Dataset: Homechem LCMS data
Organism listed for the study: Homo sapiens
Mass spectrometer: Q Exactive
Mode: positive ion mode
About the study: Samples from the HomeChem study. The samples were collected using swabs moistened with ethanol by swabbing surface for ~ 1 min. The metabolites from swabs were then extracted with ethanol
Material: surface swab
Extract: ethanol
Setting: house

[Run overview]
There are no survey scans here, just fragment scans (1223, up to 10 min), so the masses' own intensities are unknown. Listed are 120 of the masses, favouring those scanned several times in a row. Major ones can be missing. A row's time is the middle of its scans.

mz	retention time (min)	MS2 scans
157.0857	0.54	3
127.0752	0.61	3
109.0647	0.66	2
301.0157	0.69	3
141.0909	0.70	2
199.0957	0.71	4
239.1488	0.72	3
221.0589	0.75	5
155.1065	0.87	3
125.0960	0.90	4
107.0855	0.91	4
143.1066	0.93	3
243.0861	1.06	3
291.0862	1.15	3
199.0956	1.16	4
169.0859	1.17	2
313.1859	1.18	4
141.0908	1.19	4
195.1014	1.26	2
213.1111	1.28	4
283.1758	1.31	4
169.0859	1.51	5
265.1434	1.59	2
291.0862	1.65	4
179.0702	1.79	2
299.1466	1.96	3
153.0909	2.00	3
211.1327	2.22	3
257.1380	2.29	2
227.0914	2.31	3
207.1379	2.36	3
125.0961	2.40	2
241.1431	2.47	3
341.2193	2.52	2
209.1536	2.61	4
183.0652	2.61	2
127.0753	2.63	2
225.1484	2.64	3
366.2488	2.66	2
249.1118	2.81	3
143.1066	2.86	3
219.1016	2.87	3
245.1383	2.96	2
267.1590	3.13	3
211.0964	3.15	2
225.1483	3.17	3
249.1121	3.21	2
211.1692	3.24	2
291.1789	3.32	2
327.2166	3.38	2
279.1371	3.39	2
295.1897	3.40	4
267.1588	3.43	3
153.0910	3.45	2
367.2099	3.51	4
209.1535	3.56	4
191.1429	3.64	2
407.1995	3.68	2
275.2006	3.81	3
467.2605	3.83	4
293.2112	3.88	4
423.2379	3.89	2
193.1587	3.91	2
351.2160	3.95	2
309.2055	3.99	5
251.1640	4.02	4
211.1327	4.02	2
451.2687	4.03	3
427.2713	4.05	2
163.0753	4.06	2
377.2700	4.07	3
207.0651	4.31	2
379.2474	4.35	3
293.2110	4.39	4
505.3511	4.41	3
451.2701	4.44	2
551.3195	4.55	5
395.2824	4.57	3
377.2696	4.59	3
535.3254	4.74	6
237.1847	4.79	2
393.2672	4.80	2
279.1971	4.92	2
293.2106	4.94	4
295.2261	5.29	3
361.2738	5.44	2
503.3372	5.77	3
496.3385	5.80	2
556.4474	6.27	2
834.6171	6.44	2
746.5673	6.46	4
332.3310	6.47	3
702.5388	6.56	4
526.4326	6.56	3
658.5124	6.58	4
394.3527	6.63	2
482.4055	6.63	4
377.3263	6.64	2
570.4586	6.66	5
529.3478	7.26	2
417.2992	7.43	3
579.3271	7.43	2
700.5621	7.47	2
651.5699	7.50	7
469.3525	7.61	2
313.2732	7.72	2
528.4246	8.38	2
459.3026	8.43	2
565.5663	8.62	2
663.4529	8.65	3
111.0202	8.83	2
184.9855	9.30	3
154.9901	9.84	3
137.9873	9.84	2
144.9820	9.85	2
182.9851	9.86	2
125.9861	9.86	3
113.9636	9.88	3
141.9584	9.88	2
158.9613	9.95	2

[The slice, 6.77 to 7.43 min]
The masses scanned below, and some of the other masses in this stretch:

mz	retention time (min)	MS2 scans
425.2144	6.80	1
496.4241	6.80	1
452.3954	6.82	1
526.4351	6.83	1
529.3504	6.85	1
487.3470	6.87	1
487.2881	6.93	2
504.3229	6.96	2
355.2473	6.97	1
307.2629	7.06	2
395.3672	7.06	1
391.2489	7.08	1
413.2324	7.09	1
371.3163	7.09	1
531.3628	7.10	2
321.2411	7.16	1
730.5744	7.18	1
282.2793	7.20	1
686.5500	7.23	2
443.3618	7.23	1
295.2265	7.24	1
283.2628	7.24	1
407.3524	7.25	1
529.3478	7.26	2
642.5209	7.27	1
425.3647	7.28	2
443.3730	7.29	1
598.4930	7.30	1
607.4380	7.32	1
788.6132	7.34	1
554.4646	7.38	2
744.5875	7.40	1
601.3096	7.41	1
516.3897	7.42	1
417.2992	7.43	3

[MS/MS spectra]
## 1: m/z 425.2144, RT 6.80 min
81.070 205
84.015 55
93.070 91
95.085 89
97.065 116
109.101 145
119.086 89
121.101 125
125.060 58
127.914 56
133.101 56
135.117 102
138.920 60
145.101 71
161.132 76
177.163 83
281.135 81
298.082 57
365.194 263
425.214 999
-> C20H34NaO8+; most likely C20H34O8 as [M+Na]+. No structure assigned. Confidence 0.75.
Peaks:
- 425.214 C20H34NaO8+ (precursor)
- 365.194 C18H30NaO6+
- 177.163 C13H21+
- 161.132 C12H17+
- 145.101 C11H13+
- 135.117 C10H15+
- 133.101 C10H13+
- 125.060 C7H9O2+
- 121.101 C9H13+
- 119.086 C9H11+
- 109.101 C8H13+
- 97.065 C6H9O+
- 95.085 C7H11+
- 93.070 C7H9+
- 81.070 C6H9+

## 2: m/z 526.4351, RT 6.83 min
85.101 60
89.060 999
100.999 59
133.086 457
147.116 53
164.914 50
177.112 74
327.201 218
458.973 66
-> Small ions: 133.086 C6H13O3+, 89.060 C4H9O2+, 85.101 C6H13+. Possible markers: 133.086 (polyethylene glycol unit), 89.060 (polyethylene glycol unit).

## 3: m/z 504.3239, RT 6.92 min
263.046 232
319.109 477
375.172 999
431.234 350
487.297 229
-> [M+NH4]+ of C29H43O4P; best candidate, uncertain: CC(C)(C)c1cc2c(c(C(C)(C)C)c1)OP(=O)(O)Oc1c(cc(C(C)(C)C)cc1C(C)(C)C)C2. Confidence 0.63.
Candidates for C29H43O4P [M+NH4]+, with the chance of each:
- 0.63 CC(C)(C)c1cc2c(c(C(C)(C)C)c1)OP(=O)(O)Oc1c(cc(C(C)(C)C)cc1C(C)(C)C)C2
- 0.37 not listed
Peaks:
- 487.297 C29H44O4P+
- 431.234 C25H36O4P+
- 375.172 C21H28O4P+
- 319.109 C17H20O4P+
- 263.046 C13H12O4P+

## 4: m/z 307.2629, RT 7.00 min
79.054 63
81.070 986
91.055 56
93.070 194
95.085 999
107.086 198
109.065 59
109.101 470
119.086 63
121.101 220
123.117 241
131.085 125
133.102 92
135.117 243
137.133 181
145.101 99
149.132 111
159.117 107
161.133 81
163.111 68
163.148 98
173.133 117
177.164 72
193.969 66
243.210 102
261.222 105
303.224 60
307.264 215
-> C20H35O2+; most likely C20H34O2 as [M+H]+. No structure assigned. Confidence 0.96. Likely class: Fatty Acyls.
Peaks:
- 307.264 C20H35O2+ (precursor)
- 243.210 C18H27+
- 177.164 C13H21+
- 163.148 C12H19+
- 163.111 C11H15O+
- 161.133 C12H17+
- 159.117 C12H15+
- 149.132 C11H17+
- 145.101 C11H13+
- 137.133 C10H17+
- 135.117 C10H15+
- 133.102 C10H13+
- 131.085 C10H11+
- 123.117 C9H15+
- 121.101 C9H13+
- 119.086 C9H11+
- 109.101 C8H13+
- 109.065 C7H9O+
- 107.086 C8H11+
- 95.085 C7H11+
- 93.070 C7H9+
- 91.055 C7H7+
- 81.070 C6H9+
- 79.054 C6H7+

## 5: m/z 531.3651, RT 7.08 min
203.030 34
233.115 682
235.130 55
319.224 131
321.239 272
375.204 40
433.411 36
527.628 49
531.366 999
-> Ion formula C30H52NaO6+; adduct and structure open. A better scan would help confirm this. Confidence 0.93.
Peaks:
- 531.366 C30H52NaO6+ (precursor)
- 321.239 C18H34NaO3+
- 319.224 C18H32NaO3+
- 235.130 C12H20NaO3+
- 233.115 C12H18NaO3+

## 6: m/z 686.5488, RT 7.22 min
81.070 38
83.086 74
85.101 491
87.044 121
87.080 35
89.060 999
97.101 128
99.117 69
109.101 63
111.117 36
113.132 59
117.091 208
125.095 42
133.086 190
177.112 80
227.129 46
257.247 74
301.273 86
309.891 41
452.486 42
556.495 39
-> Small ions: 133.086 C6H13O3+, 117.091 C6H13O2+, 113.132 C8H17+, 109.101 C8H13+, 99.117 C7H15+, 97.101 C7H13+, 89.060 C4H9O2+, 87.044 C4H7O2+, 85.101 C6H13+, 83.086 C6H11+. Possible markers: 133.086 (polyethylene glycol unit), 89.060 (polyethylene glycol unit).

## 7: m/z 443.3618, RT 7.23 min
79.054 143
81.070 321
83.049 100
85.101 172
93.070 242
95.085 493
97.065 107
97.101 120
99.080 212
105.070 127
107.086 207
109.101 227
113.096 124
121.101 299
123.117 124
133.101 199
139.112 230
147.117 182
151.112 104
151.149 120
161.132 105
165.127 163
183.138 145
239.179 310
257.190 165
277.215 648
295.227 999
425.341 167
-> Small ions: 165.127 C11H17O+, 161.132 C12H17+, 151.149 C11H19+, 151.112 C10H15O+, 147.117 C11H15+, 139.112 C9H15O+, 133.101 C10H13+, 123.117 C9H15+, 121.101 C9H13+, 113.096 C7H13O+, 109.101 C8H13+, 107.086 C8H11+, 105.070 C8H9+, 99.080 C6H11O+, 97.101 C7H13+, 97.065 C6H9O+, 95.085 C7H11+, 93.070 C7H9+, 85.101 C6H13+, 83.049 C5H7O+, 81.070 C6H9+, 79.054 C6H7+.

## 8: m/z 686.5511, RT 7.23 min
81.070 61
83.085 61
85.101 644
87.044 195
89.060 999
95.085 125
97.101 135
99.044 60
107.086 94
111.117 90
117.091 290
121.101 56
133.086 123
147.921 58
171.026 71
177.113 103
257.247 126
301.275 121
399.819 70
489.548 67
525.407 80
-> Small ions: 133.086 C6H13O3+, 121.101 C9H13+, 117.091 C6H13O2+, 111.117 C8H15+, 107.086 C8H11+, 99.044 C5H7O2+, 97.101 C7H13+, 95.085 C7H11+, 89.060 C4H9O2+, 87.044 C4H7O2+, 85.101 C6H13+, 83.085 C6H11+, 81.070 C6H9+. Possible markers: 89.060 (polyethylene glycol unit).

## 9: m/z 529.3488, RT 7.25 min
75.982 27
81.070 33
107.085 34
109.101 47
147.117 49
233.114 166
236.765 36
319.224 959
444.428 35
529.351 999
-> C30H50NaO6+; most likely C30H50O6 as [M+Na]+. No structure assigned. A better scan would help confirm this. Confidence 0.75.
Peaks:
- 529.351 C30H50NaO6+ (precursor)
- 319.224 C18H32NaO3+
- 233.114 C12H18NaO3+
- 147.117 C11H15+
- 109.101 C8H13+

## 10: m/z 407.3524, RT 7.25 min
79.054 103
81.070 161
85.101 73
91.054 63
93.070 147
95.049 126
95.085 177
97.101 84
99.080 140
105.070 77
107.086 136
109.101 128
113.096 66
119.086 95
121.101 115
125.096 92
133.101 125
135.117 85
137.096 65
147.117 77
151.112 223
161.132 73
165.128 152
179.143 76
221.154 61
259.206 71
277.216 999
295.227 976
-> Tentative composition C26H47O3+. Confidence 0.56.
Candidates for C26H46O3 [M+H]+, with the chance of each:
- 0.10 2-ethylhexyl 9-(5-pentylfuran-2-yl)nonanoate, CCCCCc1ccc(CCCCCCCCC(=O)OCC(CC)CCCC)o1
- 0.07 2-ethylhexyl 8-(5-hexylfuran-2-yl)octanoate, CCCCCCc1ccc(CCCCCCCC(=O)OCC(CC)CCCC)o1
- 0.83 not listed
Peaks:
- 295.227 C18H31O3+
- 277.216 C18H29O2+
- 221.154 C14H21O2+
- 179.143 C12H19O+
- 165.128 C11H17O+
- 161.132 C12H17+
- 151.112 C10H15O+
- 147.117 C11H15+
- 137.096 C9H13O+
- 135.117 C10H15+
- 133.101 C10H13+
- 125.096 C8H13O+
- 121.101 C9H13+
- 119.086 C9H11+
- 113.096 C7H13O+
- 109.101 C8H13+
- 107.086 C8H11+
- 105.070 C8H9+
- 99.080 C6H11O+
- 97.101 C7H13+
- 95.085 C7H11+
- 95.049 C6H7O+
- 93.070 C7H9+
- 91.054 C7H7+
- 85.101 C6H13+
- 81.070 C6H9+
- 79.054 C6H7+

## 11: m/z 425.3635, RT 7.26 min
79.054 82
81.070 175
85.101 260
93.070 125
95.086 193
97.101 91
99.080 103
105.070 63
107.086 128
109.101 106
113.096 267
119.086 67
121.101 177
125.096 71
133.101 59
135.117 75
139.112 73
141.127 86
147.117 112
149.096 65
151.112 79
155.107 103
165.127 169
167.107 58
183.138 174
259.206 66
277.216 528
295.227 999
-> Ranked ion formulas (unconfirmed): C26H49O4+ 0.88. The first would be C26H48O4 as [M+H]+. Assuming C26H49O4+: fragment formulas: 295.227 C18H31O3+, 183.138 C11H19O2+, 167.107 C10H15O2+, 165.127 C11H17O+, 155.107 C9H15O2+, 151.112 C10H15O+, 149.096 C10H13O+, 147.117 C11H15+, 141.127 C9H17O+, 139.112 C9H15O+, 135.117 C10H15+, 133.101 C10H13+, 125.096 C8H13O+, 121.101 C9H13+, 119.086 C9H11+, 113.096 C7H13O+, 109.101 C8H13+, 107.086 C8H11+, 105.070 C8H9+, 99.080 C6H11O+, 97.101 C7H13+, 95.086 C7H11+, 93.070 C7H9+, 85.101 C6H13+, 81.070 C6H9+, 79.054 C6H7+.

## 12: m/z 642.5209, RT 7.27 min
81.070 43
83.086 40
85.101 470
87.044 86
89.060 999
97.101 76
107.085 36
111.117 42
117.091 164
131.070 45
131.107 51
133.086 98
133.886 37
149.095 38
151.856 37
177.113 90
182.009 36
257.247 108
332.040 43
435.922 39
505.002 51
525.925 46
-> Small ions: 133.086 C6H13O3+, 131.107 C7H15O2+, 117.091 C6H13O2+, 97.101 C7H13+, 89.060 C4H9O2+, 87.044 C4H7O2+, 85.101 C6H13+. Possible markers: 89.060 (polyethylene glycol unit).

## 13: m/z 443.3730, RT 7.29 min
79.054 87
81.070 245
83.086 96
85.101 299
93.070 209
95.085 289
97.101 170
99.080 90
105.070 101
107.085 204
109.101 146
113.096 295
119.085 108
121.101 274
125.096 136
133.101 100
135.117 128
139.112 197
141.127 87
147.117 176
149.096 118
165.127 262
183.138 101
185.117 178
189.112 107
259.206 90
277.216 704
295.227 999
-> Ranked ion formulas (unconfirmed): C26H51O5+ 0.55. The first would be C26H50O5 as [M+H]+. Assuming C26H51O5+: fragments: 189.112 C9H17O4+, 185.117 C10H17O3+, 183.138 C11H19O2+, 165.127 C11H17O+, 149.096 C10H13O+, 147.117 C11H15+, 141.127 C9H17O+, 139.112 C9H15O+, 135.117 C10H15+, 133.101 C10H13+, 125.096 C8H13O+, 121.101 C9H13+, 119.085 C9H11+, 113.096 C7H13O+, 109.101 C8H13+, 107.085 C8H11+, 105.070 C8H9+, 99.080 C6H11O+, 97.101 C7H13+, 95.085 C7H11+, 93.070 C7H9+, 85.101 C6H13+, 83.086 C6H11+, 81.070 C6H9+, 79.054 C6H7+.

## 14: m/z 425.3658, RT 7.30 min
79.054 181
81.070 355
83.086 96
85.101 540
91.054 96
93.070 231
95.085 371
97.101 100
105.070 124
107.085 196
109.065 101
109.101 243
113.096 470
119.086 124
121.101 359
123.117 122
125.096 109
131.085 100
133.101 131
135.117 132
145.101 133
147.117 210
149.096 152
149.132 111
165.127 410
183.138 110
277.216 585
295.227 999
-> Small ions: 165.127 C11H17O+, 149.132 C11H17+, 149.096 C10H13O+, 147.117 C11H15+, 145.101 C11H13+, 135.117 C10H15+, 133.101 C10H13+, 131.085 C10H11+, 125.096 C8H13O+, 123.117 C9H15+, 121.101 C9H13+, 119.086 C9H11+, 113.096 C7H13O+, 109.101 C8H13+, 109.065 C7H9O+, 107.085 C8H11+, 105.070 C8H9+, 97.101 C7H13+, 95.085 C7H11+, 93.070 C7H9+, 91.054 C7H7+, 85.101 C6H13+, 83.086 C6H11+, 81.070 C6H9+, 79.054 C6H7+.

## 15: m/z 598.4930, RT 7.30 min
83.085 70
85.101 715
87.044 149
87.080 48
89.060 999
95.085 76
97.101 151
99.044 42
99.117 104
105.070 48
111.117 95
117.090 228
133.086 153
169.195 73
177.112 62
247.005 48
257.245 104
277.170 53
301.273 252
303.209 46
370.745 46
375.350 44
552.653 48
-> Small ions: 169.195 C12H25+, 133.086 C6H13O3+, 111.117 C8H15+, 99.117 C7H15+, 97.101 C7H13+, 95.085 C7H11+, 89.060 C4H9O2+, 87.044 C4H7O2+, 85.101 C6H13+, 83.085 C6H11+. Possible markers: 133.086 (polyethylene glycol unit), 89.060 (polyethylene glycol unit).

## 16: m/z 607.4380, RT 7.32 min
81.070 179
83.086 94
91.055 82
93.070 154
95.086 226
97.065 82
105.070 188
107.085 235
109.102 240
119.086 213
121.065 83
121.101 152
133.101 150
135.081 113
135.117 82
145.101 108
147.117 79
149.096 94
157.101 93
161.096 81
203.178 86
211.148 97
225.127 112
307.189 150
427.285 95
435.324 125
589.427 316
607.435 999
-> Ion formula C39H59O5+; adduct and structure open. A better scan would help confirm this. Confidence 0.92.
Peaks:
- 607.435 C39H59O5+ (precursor)
- 589.427 C39H57O4+
- 435.324 C30H43O2+
- 427.285 C27H39O4+
- 225.127 C16H17O+
- 211.148 C16H19+
- 161.096 C11H13O+
- 157.101 C12H13+
- 149.096 C10H13O+
- 147.117 C11H15+
- 145.101 C11H13+
- 135.117 C10H15+
- 135.081 C9H11O+
- 133.101 C10H13+
- 121.101 C9H13+
- 121.065 C8H9O+
- 119.086 C9H11+
- 109.102 C8H13+
- 107.085 C8H11+
- 105.070 C8H9+
- 97.065 C6H9O+
- 95.086 C7H11+
- 93.070 C7H9+
- 91.055 C7H7+
- 83.086 C6H11+
- 81.070 C6H9+

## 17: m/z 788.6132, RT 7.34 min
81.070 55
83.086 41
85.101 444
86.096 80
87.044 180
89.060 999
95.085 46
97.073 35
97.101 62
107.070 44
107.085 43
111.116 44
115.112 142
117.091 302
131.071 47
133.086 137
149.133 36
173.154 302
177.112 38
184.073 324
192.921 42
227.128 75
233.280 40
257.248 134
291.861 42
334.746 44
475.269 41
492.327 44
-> Small ions: 173.154 C10H21O2+, 133.086 C6H13O3+, 117.091 C6H13O2+, 115.112 C7H15O+, 97.101 C7H13+, 89.060 C4H9O2+, 87.044 C4H7O2+, 86.096 C5H12N+, 85.101 C6H13+, 81.070 C6H9+. Possible markers: 89.060 (polyethylene glycol unit).

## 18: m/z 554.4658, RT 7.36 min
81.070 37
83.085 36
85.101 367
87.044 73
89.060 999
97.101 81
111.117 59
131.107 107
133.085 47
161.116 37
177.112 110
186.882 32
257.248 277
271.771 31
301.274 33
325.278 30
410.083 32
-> Small ions: 131.107 C7H15O2+, 111.117 C8H15+, 97.101 C7H13+, 89.060 C4H9O2+, 87.044 C4H7O2+, 85.101 C6H13+. Possible markers: 89.060 (polyethylene glycol unit).

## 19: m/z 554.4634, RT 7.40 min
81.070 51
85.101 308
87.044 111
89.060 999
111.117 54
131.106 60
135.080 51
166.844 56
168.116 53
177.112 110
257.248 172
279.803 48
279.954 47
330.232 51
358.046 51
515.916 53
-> C29H64NO8+; most likely C29H60O8 as [M+NH4]+. No structure assigned. Confidence 0.95. Likely class: Organooxygen compounds.
Peaks:
- 257.248 C16H33O2+
- 135.080 C9H11O+
- 131.106 C7H15O2+
- 111.117 C8H15+
- 87.044 C4H7O2+
- 85.101 C6H13+
- 81.070 C6H9+

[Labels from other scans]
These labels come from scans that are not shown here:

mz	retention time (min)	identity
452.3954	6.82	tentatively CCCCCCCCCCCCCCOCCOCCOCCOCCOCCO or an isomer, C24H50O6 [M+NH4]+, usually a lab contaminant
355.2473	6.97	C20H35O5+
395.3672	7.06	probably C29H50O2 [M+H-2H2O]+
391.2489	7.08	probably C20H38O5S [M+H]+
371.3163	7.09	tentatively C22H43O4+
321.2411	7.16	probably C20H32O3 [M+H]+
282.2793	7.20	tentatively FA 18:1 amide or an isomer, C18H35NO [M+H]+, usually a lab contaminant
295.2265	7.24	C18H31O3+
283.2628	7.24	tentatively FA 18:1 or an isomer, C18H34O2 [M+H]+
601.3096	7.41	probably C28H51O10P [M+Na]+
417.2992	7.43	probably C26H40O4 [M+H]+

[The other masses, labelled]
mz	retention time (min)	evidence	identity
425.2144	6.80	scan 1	probably C20H34O8 [M+Na]+
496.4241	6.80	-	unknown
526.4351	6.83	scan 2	unknown
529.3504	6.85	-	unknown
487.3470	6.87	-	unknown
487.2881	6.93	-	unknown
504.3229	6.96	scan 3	tentatively CC(C)(C)c1cc2c(c(C(C)(C)C)c1)OP(=O)(O)Oc1c(cc(C(C)(C)C)cc1C(C)(C)C)C2, C29H43O4P [M+NH4]+, usually a lab contaminant
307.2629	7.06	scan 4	probably C20H34O2 [M+H]+
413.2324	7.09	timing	probably [M+Na]+ of the molecule that gives 391.2489 (C20H38O5S)
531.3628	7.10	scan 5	probably C30H52NaO6+
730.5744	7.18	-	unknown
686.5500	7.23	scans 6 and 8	unknown
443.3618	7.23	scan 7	unknown
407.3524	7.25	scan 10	tentatively C26H47O3+
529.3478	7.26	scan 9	probably C30H50O6 [M+Na]+
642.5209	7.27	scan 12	unknown
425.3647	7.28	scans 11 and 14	unknown
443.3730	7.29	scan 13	unknown
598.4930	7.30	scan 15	unknown
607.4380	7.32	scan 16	probably C39H59O5+
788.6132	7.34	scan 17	unknown
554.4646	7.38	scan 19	probably C29H60O8 [M+NH4]+
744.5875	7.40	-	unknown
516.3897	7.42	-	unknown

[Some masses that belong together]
- At 7.08 min, 2 masses probably come from one molecule, C20H38O5S: 391.2489 [M+H]+ and 413.2324 [M+Na]+.